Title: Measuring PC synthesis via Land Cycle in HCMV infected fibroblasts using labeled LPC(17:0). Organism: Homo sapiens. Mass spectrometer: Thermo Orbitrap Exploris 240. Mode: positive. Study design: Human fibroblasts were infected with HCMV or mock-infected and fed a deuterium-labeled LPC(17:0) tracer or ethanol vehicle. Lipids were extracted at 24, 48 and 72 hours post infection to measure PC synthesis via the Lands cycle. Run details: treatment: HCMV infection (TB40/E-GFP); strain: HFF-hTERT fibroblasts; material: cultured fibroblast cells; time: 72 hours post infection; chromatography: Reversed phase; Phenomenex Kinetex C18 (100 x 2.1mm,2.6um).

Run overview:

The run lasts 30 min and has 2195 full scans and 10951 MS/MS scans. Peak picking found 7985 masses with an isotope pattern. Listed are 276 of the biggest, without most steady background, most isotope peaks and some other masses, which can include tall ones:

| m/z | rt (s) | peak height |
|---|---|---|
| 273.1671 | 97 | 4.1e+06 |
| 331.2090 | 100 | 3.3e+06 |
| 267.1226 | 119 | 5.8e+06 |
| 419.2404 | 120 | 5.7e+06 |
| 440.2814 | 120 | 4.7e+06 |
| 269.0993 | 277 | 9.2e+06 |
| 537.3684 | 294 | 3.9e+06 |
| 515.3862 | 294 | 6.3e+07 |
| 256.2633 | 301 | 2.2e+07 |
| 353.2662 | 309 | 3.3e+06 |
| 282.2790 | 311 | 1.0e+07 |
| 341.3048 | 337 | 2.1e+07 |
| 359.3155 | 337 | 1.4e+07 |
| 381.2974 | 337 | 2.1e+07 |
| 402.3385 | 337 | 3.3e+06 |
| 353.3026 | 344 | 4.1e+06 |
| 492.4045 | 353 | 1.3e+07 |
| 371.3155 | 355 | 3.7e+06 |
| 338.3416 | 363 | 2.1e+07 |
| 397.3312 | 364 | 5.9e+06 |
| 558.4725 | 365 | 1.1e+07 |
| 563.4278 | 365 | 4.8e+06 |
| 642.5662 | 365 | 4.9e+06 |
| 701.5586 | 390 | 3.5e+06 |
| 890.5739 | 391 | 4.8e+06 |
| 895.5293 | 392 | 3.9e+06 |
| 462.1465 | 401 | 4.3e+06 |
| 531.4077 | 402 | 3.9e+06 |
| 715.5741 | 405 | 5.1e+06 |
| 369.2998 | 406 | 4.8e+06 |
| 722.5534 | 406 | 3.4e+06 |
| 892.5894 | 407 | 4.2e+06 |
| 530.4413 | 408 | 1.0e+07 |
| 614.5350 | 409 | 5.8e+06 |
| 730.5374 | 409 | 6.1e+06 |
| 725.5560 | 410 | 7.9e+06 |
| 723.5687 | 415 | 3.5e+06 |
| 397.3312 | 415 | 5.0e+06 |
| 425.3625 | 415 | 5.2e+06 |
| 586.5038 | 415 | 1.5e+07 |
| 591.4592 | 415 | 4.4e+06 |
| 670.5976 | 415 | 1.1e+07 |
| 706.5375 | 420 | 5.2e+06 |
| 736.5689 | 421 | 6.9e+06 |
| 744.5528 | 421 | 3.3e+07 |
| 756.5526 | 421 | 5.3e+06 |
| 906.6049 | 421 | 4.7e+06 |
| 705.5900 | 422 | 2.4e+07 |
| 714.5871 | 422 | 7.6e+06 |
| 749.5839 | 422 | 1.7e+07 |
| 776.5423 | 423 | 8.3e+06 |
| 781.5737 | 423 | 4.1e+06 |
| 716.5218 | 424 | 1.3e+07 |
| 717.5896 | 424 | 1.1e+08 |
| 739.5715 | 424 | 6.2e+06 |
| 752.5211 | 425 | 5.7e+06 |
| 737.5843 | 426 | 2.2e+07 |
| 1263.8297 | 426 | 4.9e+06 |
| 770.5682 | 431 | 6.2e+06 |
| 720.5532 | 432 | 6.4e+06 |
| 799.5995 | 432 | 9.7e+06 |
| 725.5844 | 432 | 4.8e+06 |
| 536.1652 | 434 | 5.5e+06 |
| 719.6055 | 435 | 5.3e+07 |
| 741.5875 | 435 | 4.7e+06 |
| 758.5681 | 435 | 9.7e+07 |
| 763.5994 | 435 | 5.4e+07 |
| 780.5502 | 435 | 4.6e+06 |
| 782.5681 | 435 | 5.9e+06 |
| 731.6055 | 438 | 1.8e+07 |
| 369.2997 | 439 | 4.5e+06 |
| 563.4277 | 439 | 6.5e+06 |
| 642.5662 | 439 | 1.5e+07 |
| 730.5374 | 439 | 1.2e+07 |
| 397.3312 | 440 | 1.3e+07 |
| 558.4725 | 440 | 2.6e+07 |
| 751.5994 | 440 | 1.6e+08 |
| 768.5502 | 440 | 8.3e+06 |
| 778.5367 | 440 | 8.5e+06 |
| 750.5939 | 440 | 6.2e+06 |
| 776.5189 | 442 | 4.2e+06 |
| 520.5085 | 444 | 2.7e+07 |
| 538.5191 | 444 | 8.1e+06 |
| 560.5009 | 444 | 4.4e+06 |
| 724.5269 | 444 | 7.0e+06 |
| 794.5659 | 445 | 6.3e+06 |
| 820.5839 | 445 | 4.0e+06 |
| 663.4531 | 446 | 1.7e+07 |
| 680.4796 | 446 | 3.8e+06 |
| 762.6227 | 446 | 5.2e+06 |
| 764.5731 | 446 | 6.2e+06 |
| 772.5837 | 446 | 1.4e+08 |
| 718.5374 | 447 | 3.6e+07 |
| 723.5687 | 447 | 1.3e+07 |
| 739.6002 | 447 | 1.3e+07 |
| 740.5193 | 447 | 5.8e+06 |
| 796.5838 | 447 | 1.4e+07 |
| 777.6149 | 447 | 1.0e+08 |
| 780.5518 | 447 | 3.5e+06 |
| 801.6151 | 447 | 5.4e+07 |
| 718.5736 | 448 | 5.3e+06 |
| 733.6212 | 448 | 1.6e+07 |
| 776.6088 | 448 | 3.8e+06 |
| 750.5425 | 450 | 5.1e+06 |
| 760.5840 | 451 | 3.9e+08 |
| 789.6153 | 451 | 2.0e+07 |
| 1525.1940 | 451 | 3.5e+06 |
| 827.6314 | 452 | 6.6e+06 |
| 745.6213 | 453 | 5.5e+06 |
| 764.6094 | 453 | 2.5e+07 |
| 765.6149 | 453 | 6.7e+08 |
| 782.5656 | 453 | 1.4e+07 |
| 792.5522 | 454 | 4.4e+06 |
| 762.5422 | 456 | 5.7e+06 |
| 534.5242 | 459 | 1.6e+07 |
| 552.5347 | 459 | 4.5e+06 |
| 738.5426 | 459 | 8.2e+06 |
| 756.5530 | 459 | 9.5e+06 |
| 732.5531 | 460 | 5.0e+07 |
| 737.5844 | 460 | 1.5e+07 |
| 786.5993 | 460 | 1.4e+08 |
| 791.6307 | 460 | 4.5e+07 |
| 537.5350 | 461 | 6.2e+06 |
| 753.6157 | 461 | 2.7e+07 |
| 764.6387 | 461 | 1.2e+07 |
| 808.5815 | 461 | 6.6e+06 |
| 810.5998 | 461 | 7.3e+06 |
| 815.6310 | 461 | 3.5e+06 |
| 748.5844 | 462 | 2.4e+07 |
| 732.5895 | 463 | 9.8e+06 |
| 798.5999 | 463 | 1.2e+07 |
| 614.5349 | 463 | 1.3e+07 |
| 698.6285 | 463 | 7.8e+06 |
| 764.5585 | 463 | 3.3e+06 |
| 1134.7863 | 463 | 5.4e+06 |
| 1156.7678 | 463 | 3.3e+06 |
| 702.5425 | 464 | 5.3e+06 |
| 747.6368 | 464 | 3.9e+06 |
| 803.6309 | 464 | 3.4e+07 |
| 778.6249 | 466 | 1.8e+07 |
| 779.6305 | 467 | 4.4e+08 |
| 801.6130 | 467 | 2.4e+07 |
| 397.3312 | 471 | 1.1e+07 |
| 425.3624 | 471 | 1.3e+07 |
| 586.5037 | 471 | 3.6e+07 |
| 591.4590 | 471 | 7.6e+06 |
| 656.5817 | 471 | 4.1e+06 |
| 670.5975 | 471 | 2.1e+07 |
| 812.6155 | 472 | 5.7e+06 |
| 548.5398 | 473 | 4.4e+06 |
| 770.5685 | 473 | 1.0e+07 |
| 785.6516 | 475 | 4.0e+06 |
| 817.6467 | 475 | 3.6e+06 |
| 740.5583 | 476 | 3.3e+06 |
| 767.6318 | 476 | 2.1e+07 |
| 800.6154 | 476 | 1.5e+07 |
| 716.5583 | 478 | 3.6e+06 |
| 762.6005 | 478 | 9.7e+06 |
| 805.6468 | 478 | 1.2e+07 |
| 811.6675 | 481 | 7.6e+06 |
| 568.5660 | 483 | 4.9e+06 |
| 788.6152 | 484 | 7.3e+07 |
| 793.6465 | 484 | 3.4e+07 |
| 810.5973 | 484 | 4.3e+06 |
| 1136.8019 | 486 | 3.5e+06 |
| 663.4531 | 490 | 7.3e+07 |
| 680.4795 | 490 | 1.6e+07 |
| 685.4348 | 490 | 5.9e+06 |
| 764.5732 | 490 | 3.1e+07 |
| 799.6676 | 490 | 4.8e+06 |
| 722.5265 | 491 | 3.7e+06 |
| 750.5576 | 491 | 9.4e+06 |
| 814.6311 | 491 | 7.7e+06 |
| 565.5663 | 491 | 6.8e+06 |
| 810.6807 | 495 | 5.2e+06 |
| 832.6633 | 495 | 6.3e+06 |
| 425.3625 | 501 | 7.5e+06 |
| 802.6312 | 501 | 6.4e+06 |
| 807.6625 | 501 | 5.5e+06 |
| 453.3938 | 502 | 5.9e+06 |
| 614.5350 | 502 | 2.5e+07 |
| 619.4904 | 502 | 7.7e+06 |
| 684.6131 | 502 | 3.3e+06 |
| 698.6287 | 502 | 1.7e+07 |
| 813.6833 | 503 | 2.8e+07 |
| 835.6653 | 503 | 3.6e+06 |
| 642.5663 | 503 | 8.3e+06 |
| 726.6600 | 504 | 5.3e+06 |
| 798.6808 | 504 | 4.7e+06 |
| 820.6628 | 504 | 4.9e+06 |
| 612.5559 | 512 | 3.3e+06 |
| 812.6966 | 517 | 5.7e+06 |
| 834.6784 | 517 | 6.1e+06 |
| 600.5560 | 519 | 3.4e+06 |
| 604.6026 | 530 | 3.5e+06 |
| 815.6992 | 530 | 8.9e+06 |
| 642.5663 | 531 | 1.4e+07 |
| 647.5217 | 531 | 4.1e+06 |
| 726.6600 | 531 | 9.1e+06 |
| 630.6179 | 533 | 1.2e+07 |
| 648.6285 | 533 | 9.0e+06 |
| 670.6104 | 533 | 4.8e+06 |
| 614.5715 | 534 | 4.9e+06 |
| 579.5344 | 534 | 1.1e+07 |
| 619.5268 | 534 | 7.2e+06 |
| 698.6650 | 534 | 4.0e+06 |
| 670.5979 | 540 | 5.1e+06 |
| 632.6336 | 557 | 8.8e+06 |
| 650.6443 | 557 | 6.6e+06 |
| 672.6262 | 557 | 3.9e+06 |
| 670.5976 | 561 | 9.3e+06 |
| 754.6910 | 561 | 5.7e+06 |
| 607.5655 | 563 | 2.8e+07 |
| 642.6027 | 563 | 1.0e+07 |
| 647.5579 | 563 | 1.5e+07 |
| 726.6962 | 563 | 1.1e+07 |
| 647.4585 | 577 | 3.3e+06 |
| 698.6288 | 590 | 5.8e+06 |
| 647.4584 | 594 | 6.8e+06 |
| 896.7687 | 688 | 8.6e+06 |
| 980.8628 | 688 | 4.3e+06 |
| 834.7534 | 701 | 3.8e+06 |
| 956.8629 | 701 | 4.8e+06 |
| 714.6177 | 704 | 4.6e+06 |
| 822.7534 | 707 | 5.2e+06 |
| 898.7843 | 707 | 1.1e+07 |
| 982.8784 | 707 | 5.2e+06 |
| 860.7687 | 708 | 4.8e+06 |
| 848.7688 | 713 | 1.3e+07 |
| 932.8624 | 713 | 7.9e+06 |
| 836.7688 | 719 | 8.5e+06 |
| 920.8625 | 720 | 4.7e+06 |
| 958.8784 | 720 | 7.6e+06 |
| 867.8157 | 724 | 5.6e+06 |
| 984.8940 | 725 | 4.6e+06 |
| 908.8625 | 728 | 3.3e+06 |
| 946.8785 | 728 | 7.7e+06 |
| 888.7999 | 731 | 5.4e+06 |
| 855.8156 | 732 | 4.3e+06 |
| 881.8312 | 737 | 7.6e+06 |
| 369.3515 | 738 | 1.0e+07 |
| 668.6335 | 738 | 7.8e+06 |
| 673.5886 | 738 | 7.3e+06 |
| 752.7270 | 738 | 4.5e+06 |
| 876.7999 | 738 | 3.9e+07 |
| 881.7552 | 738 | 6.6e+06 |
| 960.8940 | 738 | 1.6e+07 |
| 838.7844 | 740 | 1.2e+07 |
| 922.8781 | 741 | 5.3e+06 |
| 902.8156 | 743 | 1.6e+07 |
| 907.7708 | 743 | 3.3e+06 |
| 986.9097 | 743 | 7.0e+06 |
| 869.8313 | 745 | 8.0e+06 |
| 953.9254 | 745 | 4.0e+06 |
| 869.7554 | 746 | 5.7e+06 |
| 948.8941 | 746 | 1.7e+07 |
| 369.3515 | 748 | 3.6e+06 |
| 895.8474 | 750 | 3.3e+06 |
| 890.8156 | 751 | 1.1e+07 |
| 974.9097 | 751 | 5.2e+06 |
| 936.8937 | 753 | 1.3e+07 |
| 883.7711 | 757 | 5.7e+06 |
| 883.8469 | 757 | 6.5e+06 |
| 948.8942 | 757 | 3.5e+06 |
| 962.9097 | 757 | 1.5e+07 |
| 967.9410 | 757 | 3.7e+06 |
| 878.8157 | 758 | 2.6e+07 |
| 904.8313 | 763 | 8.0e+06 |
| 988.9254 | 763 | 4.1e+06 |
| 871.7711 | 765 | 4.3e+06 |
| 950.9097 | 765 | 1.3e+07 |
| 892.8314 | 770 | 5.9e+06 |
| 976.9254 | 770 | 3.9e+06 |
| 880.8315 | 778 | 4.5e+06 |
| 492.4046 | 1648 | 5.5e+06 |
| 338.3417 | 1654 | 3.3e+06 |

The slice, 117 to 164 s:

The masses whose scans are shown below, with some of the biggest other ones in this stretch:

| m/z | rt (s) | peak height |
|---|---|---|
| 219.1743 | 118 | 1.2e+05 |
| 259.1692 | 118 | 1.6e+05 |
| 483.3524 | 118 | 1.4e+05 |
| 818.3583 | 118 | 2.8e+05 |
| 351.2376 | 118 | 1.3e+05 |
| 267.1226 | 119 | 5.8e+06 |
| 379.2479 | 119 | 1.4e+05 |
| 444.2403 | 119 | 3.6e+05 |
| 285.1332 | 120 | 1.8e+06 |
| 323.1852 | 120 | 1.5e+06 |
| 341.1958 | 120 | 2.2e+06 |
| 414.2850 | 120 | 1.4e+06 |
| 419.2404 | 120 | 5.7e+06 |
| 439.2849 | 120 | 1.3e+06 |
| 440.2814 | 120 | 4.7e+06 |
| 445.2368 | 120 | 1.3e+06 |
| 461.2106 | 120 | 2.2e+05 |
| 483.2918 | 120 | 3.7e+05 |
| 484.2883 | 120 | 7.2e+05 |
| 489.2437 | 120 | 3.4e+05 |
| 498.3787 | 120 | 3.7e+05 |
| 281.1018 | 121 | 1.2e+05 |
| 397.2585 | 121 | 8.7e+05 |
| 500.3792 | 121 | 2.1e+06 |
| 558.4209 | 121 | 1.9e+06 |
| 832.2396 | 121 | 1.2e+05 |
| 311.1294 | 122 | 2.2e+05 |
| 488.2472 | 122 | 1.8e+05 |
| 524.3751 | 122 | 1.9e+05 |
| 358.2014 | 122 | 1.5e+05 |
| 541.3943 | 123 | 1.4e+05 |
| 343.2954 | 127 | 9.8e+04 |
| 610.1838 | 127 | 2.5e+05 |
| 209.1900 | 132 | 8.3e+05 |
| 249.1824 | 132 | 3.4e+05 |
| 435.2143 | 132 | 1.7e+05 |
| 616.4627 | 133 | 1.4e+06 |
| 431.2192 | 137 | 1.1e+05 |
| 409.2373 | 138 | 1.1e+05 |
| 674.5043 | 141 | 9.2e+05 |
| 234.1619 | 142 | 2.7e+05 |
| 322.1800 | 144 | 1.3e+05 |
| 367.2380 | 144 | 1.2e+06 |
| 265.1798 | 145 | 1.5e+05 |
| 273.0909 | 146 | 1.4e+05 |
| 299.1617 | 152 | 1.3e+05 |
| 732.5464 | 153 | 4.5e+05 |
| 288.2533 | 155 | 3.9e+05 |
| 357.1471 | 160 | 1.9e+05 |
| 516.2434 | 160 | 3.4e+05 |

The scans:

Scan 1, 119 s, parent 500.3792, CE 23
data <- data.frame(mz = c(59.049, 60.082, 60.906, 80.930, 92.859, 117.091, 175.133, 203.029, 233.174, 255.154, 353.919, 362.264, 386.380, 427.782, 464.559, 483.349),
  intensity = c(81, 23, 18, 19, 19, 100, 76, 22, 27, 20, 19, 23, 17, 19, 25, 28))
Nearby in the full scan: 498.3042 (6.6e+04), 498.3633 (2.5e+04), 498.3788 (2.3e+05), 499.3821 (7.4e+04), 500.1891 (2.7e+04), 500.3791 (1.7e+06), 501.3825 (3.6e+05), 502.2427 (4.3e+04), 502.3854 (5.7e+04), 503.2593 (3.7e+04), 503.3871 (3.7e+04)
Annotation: Likely PPG (8), CC(O)COC(C)COC(C)COC(C)COC(C)COC(C)COC(C)COC(C)CO (C24H50O9, [M+NH4]+). Likely class: Organooxygen compounds. A better scan would help confirm this.
Peak formulas, by exact mass: 59.049 C3H7O+; 117.091 C6H13O2+; 175.133 C9H19O3+; 233.174 C12H25O4+
Structure candidates for C24H50O9 [M+NH4]+, most likely first: PPG (8), CC(O)COC(C)COC(C)COC(C)COC(C)COC(C)COC(C)COC(C)CO, p=87%; not listed, p=13%

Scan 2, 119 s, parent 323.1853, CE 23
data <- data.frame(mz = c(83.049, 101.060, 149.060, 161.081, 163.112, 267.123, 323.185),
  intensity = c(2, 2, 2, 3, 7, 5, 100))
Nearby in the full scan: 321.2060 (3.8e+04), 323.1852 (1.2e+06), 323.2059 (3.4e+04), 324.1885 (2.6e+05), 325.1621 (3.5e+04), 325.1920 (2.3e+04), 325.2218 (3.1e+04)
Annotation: Best ion formula, uncertain: C18H27O5+.
Peak formulas, by exact mass: 83.049 C5H7O+; 101.060 C5H9O2+; 149.060 C9H9O2+ loss of C9H18O3; 161.081 C7H13O4+ loss of C11H14O; 163.112 C11H15O+ loss of C7H12O4; 267.123 C14H19O5+ loss of C4H8; 323.185 precursor

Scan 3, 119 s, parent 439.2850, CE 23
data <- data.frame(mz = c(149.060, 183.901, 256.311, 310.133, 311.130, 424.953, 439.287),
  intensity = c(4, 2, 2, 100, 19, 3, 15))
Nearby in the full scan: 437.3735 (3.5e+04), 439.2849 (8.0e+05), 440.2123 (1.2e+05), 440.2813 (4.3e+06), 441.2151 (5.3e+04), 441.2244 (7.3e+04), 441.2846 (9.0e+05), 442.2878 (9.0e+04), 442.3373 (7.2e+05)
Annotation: Ranked ion formulas (unconfirmed): C29H35N4+, score 0.30.

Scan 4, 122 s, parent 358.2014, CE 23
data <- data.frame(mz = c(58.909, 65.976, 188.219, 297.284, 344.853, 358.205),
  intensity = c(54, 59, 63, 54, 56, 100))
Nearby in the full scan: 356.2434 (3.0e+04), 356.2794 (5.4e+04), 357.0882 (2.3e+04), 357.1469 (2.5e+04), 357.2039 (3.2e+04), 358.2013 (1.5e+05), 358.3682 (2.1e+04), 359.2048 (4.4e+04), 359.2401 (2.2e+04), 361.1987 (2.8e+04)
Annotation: Best ion formula, uncertain: C21H28NO4+. A better scan would help confirm this.

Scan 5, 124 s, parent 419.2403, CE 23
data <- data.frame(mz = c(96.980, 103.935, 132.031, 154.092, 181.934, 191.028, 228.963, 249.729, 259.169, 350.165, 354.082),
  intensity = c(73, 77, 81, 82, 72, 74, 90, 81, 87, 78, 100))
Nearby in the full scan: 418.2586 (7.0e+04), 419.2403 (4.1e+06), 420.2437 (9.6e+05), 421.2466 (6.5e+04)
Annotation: Best ion formula, uncertain: C22H36NaO6+. This ion alone may not settle the call. Much of the strong signal is not assigned to this ion.

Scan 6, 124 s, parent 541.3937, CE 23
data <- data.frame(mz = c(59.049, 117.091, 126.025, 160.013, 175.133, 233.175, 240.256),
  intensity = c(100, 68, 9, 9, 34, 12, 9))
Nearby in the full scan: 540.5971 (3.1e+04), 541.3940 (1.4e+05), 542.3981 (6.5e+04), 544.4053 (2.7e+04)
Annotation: [M+H]+ of C27H56O10: PPG (9), CC(O)COC(C)COC(C)COC(C)COC(C)COC(C)COC(C)COC(C)COC(C)CO. Likely class: Organooxygen compounds.
Peak formulas, by exact mass: 59.049 C3H7O+; 117.091 C6H13O2+; 175.133 C9H19O3+; 233.175 C12H25O4+
Structure candidates for C27H56O10 [M+H]+, most likely first: PPG (9), CC(O)COC(C)COC(C)COC(C)COC(C)COC(C)COC(C)COC(C)COC(C)CO, p=91%; not listed, p=9%

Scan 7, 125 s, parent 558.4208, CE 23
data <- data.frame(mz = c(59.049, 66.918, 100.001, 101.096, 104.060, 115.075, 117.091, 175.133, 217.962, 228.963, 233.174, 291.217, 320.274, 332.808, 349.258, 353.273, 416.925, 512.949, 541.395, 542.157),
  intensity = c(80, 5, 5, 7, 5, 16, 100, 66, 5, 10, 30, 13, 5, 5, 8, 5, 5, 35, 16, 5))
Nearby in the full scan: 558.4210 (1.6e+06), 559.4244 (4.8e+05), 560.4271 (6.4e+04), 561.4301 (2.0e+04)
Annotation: Elutes with scan 6, and the two masses fit one molecule, C27H56O10, as [M+H]+ there and [M+NH4]+ here. Likely PPG (9), CC(O)COC(C)COC(C)COC(C)COC(C)COC(C)COC(C)COC(C)COC(C)CO (C27H56O10, [M+NH4]+). Likely class: Organooxygen compounds.
Peak formulas, by exact mass: 59.049 C3H7O+; 101.096 C6H13O+; 115.075 C6H11O2+; 117.091 C6H13O2+; 175.133 C9H19O3+; 233.174 C12H25O4+; 291.217 C15H31O5+; 541.395 C27H57O10+ loss of NH3
Structure candidates for C27H56O10 [M+NH4]+, most likely first: PPG (9), CC(O)COC(C)COC(C)COC(C)COC(C)COC(C)COC(C)COC(C)COC(C)CO, p=85%; not listed, p=15%

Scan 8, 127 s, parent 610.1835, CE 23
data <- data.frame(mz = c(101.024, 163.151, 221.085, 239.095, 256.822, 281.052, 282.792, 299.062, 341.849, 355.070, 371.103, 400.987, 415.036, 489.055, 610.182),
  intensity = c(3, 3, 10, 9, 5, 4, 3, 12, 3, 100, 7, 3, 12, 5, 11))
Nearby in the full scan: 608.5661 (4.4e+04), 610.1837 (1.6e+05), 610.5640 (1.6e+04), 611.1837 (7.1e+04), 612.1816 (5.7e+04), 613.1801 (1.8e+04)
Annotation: Reads as siloxane background ion.

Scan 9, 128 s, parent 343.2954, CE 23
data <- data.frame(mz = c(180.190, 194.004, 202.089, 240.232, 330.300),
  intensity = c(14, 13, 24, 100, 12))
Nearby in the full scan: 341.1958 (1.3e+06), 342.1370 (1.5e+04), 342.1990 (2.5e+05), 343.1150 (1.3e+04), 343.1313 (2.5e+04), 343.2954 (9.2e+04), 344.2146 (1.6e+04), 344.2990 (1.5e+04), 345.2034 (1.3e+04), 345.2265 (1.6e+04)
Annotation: The ion is C19H39N2O3+. Likely class: Carboxylic acids and derivatives.
Peak formulas, by exact mass: 240.232 C15H30NO+ loss of C4H9NO2

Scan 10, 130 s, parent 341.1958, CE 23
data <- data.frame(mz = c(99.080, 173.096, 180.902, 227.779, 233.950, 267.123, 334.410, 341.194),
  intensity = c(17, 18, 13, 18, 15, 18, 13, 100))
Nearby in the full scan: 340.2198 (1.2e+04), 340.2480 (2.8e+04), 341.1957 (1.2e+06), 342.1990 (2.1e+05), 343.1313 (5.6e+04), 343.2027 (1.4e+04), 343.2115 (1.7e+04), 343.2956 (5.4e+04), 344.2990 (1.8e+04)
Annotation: Best ion formula, uncertain: C18H29O6+. This ion alone may not settle the call.

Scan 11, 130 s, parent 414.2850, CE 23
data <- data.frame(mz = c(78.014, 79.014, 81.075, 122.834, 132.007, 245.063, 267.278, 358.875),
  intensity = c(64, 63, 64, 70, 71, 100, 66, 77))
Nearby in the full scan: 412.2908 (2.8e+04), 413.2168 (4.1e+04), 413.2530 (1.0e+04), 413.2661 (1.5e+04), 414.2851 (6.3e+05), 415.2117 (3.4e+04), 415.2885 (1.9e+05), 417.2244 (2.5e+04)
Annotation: Appears at about the same time as scan 5, and together they fit one molecule, C22H36O6, as [M+Na]+ there and [M+NH4]+ here. So this ion is probably C22H40NO6+.

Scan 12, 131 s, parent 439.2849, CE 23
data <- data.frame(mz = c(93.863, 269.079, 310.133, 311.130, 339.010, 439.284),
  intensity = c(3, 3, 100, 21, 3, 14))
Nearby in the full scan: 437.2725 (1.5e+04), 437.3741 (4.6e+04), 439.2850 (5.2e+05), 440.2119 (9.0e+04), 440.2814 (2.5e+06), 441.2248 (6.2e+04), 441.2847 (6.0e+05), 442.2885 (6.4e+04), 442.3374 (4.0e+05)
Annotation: Best ion formula, uncertain: C29H35N4+.
Peak formulas, by exact mass: 310.133 C21H16N3+ loss of C8H19N; 311.130 C20H15N4+ loss of C9H20; 439.284 precursor
Structure candidates for C29H34N4 [M+H]+, most likely first: CCCNCCCCCC1=CC=CC=c2ccc(-c3cn[nH]c3-c3cccc(C)n3)cc2=C1, p=15%; 5-nonyl-21,22,23,24-tetrahydroporphyrin, CCCCCCCCCC1=c2ccc([nH]2)=Cc2ccc([nH]2)C=c2ccc([nH]2)=Cc2ccc1[nH]2, p=3%; not listed, p=82%

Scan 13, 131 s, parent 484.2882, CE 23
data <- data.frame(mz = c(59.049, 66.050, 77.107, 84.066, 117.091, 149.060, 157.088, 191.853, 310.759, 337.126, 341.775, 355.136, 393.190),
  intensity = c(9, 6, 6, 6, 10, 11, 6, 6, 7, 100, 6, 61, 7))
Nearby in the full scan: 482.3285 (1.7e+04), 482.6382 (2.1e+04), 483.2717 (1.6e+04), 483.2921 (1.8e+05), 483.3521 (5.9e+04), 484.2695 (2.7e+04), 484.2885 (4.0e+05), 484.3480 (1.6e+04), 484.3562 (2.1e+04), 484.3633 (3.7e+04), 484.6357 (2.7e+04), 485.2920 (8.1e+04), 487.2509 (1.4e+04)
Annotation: No confident match or formula.

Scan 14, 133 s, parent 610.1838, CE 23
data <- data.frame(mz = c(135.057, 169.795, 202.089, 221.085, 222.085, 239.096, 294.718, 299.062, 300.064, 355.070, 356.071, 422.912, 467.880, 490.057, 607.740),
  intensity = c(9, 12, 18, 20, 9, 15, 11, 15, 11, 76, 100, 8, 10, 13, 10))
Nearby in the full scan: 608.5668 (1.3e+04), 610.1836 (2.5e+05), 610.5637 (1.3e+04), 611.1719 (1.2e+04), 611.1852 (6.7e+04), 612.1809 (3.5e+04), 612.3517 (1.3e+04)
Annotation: Reads as siloxane background ion.

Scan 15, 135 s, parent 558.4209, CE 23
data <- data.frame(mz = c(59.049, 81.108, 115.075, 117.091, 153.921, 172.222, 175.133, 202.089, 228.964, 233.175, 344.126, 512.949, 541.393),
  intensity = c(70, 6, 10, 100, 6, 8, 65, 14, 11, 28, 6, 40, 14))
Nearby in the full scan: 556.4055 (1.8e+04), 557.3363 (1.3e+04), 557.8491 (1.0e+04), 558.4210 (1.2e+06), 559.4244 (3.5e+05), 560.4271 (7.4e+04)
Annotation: Elutes with scan 6, and together they fit one molecule, C27H56O10, as [M+H]+ there and [M+NH4]+ here. Likely PPG (9), CC(O)COC(C)COC(C)COC(C)COC(C)COC(C)COC(C)COC(C)COC(C)CO (C27H56O10, [M+NH4]+). Likely class: Organooxygen compounds.
Peak formulas, by exact mass: 59.049 C3H7O+; 115.075 C6H11O2+; 117.091 C6H13O2+; 175.133 C9H19O3+; 233.175 C12H25O4+; 541.393 C27H57O10+ loss of NH3
Structure candidates for C27H56O10 [M+NH4]+, most likely first: PPG (9), CC(O)COC(C)COC(C)COC(C)COC(C)COC(C)COC(C)COC(C)COC(C)CO, p=85%; not listed, p=15%

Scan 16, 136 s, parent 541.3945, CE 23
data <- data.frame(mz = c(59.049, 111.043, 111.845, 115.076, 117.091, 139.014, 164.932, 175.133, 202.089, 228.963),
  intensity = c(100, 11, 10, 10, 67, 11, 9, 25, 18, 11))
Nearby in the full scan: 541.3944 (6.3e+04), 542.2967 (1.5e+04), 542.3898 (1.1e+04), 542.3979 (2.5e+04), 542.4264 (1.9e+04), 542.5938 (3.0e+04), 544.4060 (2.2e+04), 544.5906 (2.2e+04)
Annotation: Likely PPG (9), CC(O)COC(C)COC(C)COC(C)COC(C)COC(C)COC(C)COC(C)COC(C)CO (C27H56O10, [M+H]+). Likely class: Organooxygen compounds.
Peak formulas, by exact mass: 59.049 C3H7O+; 115.076 C6H11O2+; 117.091 C6H13O2+; 175.133 C9H19O3+
Structure candidates for C27H56O10 [M+H]+, most likely first: PPG (9), CC(O)COC(C)COC(C)COC(C)COC(C)COC(C)COC(C)COC(C)COC(C)CO, p=89%; not listed, p=11%

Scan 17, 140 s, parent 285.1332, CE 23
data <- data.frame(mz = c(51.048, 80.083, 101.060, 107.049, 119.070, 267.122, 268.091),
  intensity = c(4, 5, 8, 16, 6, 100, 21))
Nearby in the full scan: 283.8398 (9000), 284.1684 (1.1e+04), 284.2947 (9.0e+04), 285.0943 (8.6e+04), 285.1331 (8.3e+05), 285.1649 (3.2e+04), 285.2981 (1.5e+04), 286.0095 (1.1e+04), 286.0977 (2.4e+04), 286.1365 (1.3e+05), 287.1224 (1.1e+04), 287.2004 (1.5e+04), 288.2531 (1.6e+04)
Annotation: Ion C14H21O6+, likely [M+H]+ of C14H20O6; structure open. Likely class: Fatty Acyls.
Peak formulas, by exact mass: 101.060 C5H9O2+ loss of C9H12O4; 107.049 C7H7O+ loss of C7H14O5; 119.070 C5H11O3+ loss of C9H10O3; 267.122 C14H19O5+ loss of H2O
Structure candidates for C14H20O6 [M+H]+, most likely first: O=C(CCc1ccc(O)cc1)OCC(CO)(CO)CO (in silico), p=21%; not listed, p=79%

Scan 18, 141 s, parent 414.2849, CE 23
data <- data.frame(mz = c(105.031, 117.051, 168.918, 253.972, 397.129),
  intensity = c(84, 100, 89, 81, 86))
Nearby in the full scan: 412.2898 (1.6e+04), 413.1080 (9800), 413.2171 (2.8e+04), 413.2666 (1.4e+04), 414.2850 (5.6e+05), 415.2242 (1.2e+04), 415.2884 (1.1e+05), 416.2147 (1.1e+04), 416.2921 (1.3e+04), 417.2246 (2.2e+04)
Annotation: This mass peaks at the same time as that of scan 5, and the two masses fit one molecule, C22H36O6, as [M+Na]+ there and [M+NH4]+ here. The ion is then C22H40NO6+.

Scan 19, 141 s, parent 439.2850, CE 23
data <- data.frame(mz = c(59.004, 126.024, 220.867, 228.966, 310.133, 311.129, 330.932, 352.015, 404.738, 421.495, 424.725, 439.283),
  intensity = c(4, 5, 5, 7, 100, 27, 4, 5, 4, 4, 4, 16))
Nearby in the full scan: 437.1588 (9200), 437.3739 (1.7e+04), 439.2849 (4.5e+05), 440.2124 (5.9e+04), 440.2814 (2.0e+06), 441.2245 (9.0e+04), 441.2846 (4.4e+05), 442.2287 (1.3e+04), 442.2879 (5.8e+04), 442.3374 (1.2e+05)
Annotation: Ranked ion formulas (unconfirmed): C29H35N4+, score 0.18.

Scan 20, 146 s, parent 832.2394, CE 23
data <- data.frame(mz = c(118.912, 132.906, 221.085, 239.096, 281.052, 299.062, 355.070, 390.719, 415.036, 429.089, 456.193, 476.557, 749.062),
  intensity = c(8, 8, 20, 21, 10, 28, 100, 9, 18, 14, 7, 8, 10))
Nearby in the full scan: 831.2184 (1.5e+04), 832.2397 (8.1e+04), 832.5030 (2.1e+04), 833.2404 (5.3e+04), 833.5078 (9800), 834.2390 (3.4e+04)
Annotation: Reads as siloxane background ion.

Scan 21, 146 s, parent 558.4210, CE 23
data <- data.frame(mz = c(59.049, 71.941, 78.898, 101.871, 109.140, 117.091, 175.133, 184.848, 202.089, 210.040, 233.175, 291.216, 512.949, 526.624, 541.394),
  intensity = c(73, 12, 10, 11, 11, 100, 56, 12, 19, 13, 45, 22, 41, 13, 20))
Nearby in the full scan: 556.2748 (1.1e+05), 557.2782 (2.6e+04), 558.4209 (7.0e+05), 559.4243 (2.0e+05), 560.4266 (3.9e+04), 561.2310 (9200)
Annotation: This mass peaks at the same time as that of scan 6, and together they fit one molecule, C27H56O10, as [M+H]+ there and [M+NH4]+ here. Likely PPG (9), CC(O)COC(C)COC(C)COC(C)COC(C)COC(C)COC(C)COC(C)COC(C)CO (C27H56O10, [M+NH4]+). Likely class: Organooxygen compounds.
Peak formulas, by exact mass: 59.049 C3H7O+; 117.091 C6H13O2+; 175.133 C9H19O3+; 233.175 C12H25O4+; 291.216 C15H31O5+; 541.394 C27H57O10+ loss of NH3
Structure candidates for C27H56O10 [M+NH4]+, most likely first: PPG (9), CC(O)COC(C)COC(C)COC(C)COC(C)COC(C)COC(C)COC(C)COC(C)CO, p=83%; not listed, p=17%

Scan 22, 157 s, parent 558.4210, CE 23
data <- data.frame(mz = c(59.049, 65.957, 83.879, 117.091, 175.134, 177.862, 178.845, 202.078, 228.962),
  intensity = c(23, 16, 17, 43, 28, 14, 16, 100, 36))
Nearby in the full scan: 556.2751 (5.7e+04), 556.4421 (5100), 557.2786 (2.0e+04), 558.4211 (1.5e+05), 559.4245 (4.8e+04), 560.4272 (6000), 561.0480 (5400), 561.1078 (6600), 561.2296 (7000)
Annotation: This mass peaks at the same time as that of scan 6, and the two masses fit one molecule, C27H56O10, as [M+H]+ there and [M+NH4]+ here. So this ion is probably C27H60NO10+.

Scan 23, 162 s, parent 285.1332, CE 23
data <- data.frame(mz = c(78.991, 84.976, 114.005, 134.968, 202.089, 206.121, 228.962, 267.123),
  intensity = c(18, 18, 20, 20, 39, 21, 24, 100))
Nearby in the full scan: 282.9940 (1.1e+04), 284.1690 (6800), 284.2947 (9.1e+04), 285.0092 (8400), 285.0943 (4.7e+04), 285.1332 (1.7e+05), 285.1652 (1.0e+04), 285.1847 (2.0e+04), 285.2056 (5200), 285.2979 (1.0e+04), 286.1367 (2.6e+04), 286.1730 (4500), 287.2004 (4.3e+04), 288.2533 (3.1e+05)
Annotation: The ion is C14H21O6+. A better scan would help confirm this.

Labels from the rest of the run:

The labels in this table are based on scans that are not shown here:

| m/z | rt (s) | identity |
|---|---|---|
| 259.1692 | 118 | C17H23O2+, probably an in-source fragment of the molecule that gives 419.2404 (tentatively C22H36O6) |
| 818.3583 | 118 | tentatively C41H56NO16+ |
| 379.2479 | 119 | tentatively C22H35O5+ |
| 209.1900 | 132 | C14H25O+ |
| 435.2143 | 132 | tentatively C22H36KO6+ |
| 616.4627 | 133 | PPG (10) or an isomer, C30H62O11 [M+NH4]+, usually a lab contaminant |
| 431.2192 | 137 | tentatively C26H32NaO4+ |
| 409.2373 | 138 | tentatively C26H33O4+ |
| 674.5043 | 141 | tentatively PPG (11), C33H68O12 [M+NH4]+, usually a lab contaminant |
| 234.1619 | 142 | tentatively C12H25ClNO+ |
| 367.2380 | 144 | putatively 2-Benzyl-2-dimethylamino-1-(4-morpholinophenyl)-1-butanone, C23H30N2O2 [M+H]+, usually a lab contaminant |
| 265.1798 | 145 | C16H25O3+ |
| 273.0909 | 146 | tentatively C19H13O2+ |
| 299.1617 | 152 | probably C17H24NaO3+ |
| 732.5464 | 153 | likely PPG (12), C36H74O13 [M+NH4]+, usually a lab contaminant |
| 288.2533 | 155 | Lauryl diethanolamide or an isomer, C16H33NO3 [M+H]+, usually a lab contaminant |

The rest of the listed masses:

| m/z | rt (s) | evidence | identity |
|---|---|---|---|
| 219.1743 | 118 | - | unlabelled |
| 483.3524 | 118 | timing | probably [M+H]+ of the molecule that gives 500.3792 (likely PPG (8)), usually a lab contaminant |
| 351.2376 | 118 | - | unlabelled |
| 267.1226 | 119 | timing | probably [M+H-H2O]+ of the molecule that gives 285.1332 (C14H20O6) |
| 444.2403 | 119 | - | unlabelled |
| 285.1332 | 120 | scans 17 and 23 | probably C14H20O6 [M+H]+ |
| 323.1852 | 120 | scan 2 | tentatively C18H27O5+ |
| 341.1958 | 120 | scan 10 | tentatively C18H29O6+ |
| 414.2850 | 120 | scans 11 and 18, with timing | probably [M+NH4]+ of the molecule that gives 419.2404 (tentatively C22H36O6) |
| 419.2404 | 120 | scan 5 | tentatively C22H36NaO6+ (the spectrum may be mixed), which with 397.2585, 414.2850 and 259.1692 fits [M+Na]+ of C22H36O6 |
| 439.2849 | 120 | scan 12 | tentatively C29H35N4+ |
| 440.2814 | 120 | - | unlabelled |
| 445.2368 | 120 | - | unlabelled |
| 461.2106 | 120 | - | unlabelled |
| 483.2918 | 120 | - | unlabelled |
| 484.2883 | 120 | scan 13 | unlabelled |
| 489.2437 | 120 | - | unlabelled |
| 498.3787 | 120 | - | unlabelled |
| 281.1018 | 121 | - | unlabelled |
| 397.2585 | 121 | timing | probably [M+H]+ of the molecule that gives 419.2404 (tentatively C22H36O6) |
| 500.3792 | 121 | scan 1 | likely PPG (8), C24H50O9 [M+NH4]+, usually a lab contaminant |
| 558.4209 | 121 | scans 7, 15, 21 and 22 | likely PPG (9), C27H56O10 [M+NH4]+, usually a lab contaminant |
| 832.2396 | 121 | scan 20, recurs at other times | probably a siloxane background ion (perhaps background, or a peak's tail) |
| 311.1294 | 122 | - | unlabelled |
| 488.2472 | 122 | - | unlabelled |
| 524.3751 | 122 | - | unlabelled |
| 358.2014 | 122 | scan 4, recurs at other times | tentatively C21H28NO4+ (perhaps background, or a peak's tail) |
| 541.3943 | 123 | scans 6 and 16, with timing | probably [M+H]+ of the molecule that gives 558.4209 (likely PPG (9)), usually a lab contaminant |
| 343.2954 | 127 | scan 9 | C19H39N2O3+ |
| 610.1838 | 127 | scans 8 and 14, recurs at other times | probably a siloxane background ion (perhaps background, or a peak's tail) |
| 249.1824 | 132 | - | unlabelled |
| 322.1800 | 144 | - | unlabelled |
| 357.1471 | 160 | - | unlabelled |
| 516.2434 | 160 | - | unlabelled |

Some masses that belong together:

- At 120 s, 2 masses probably come from one molecule, C14H20O6: 285.1332 [M+H]+ and 267.1226 [M+H-H2O]+.
- At 120 s, 4 masses probably come from one molecule, C22H36O6: 419.2404 [M+Na]+, 397.2585 [M+H]+, 414.2850 [M+NH4]+ and 259.1692 fragment.
- At 121 s, 2 masses probably come from one molecule, likely PPG (8) (C24H50O9), usually a lab contaminant: 500.3792 [M+NH4]+ and 483.3524 [M+H]+.
- At 121 s, 2 masses probably come from one molecule, likely PPG (9) (C27H56O10), usually a lab contaminant: 558.4209 [M+NH4]+ and 541.3943 [M+H]+.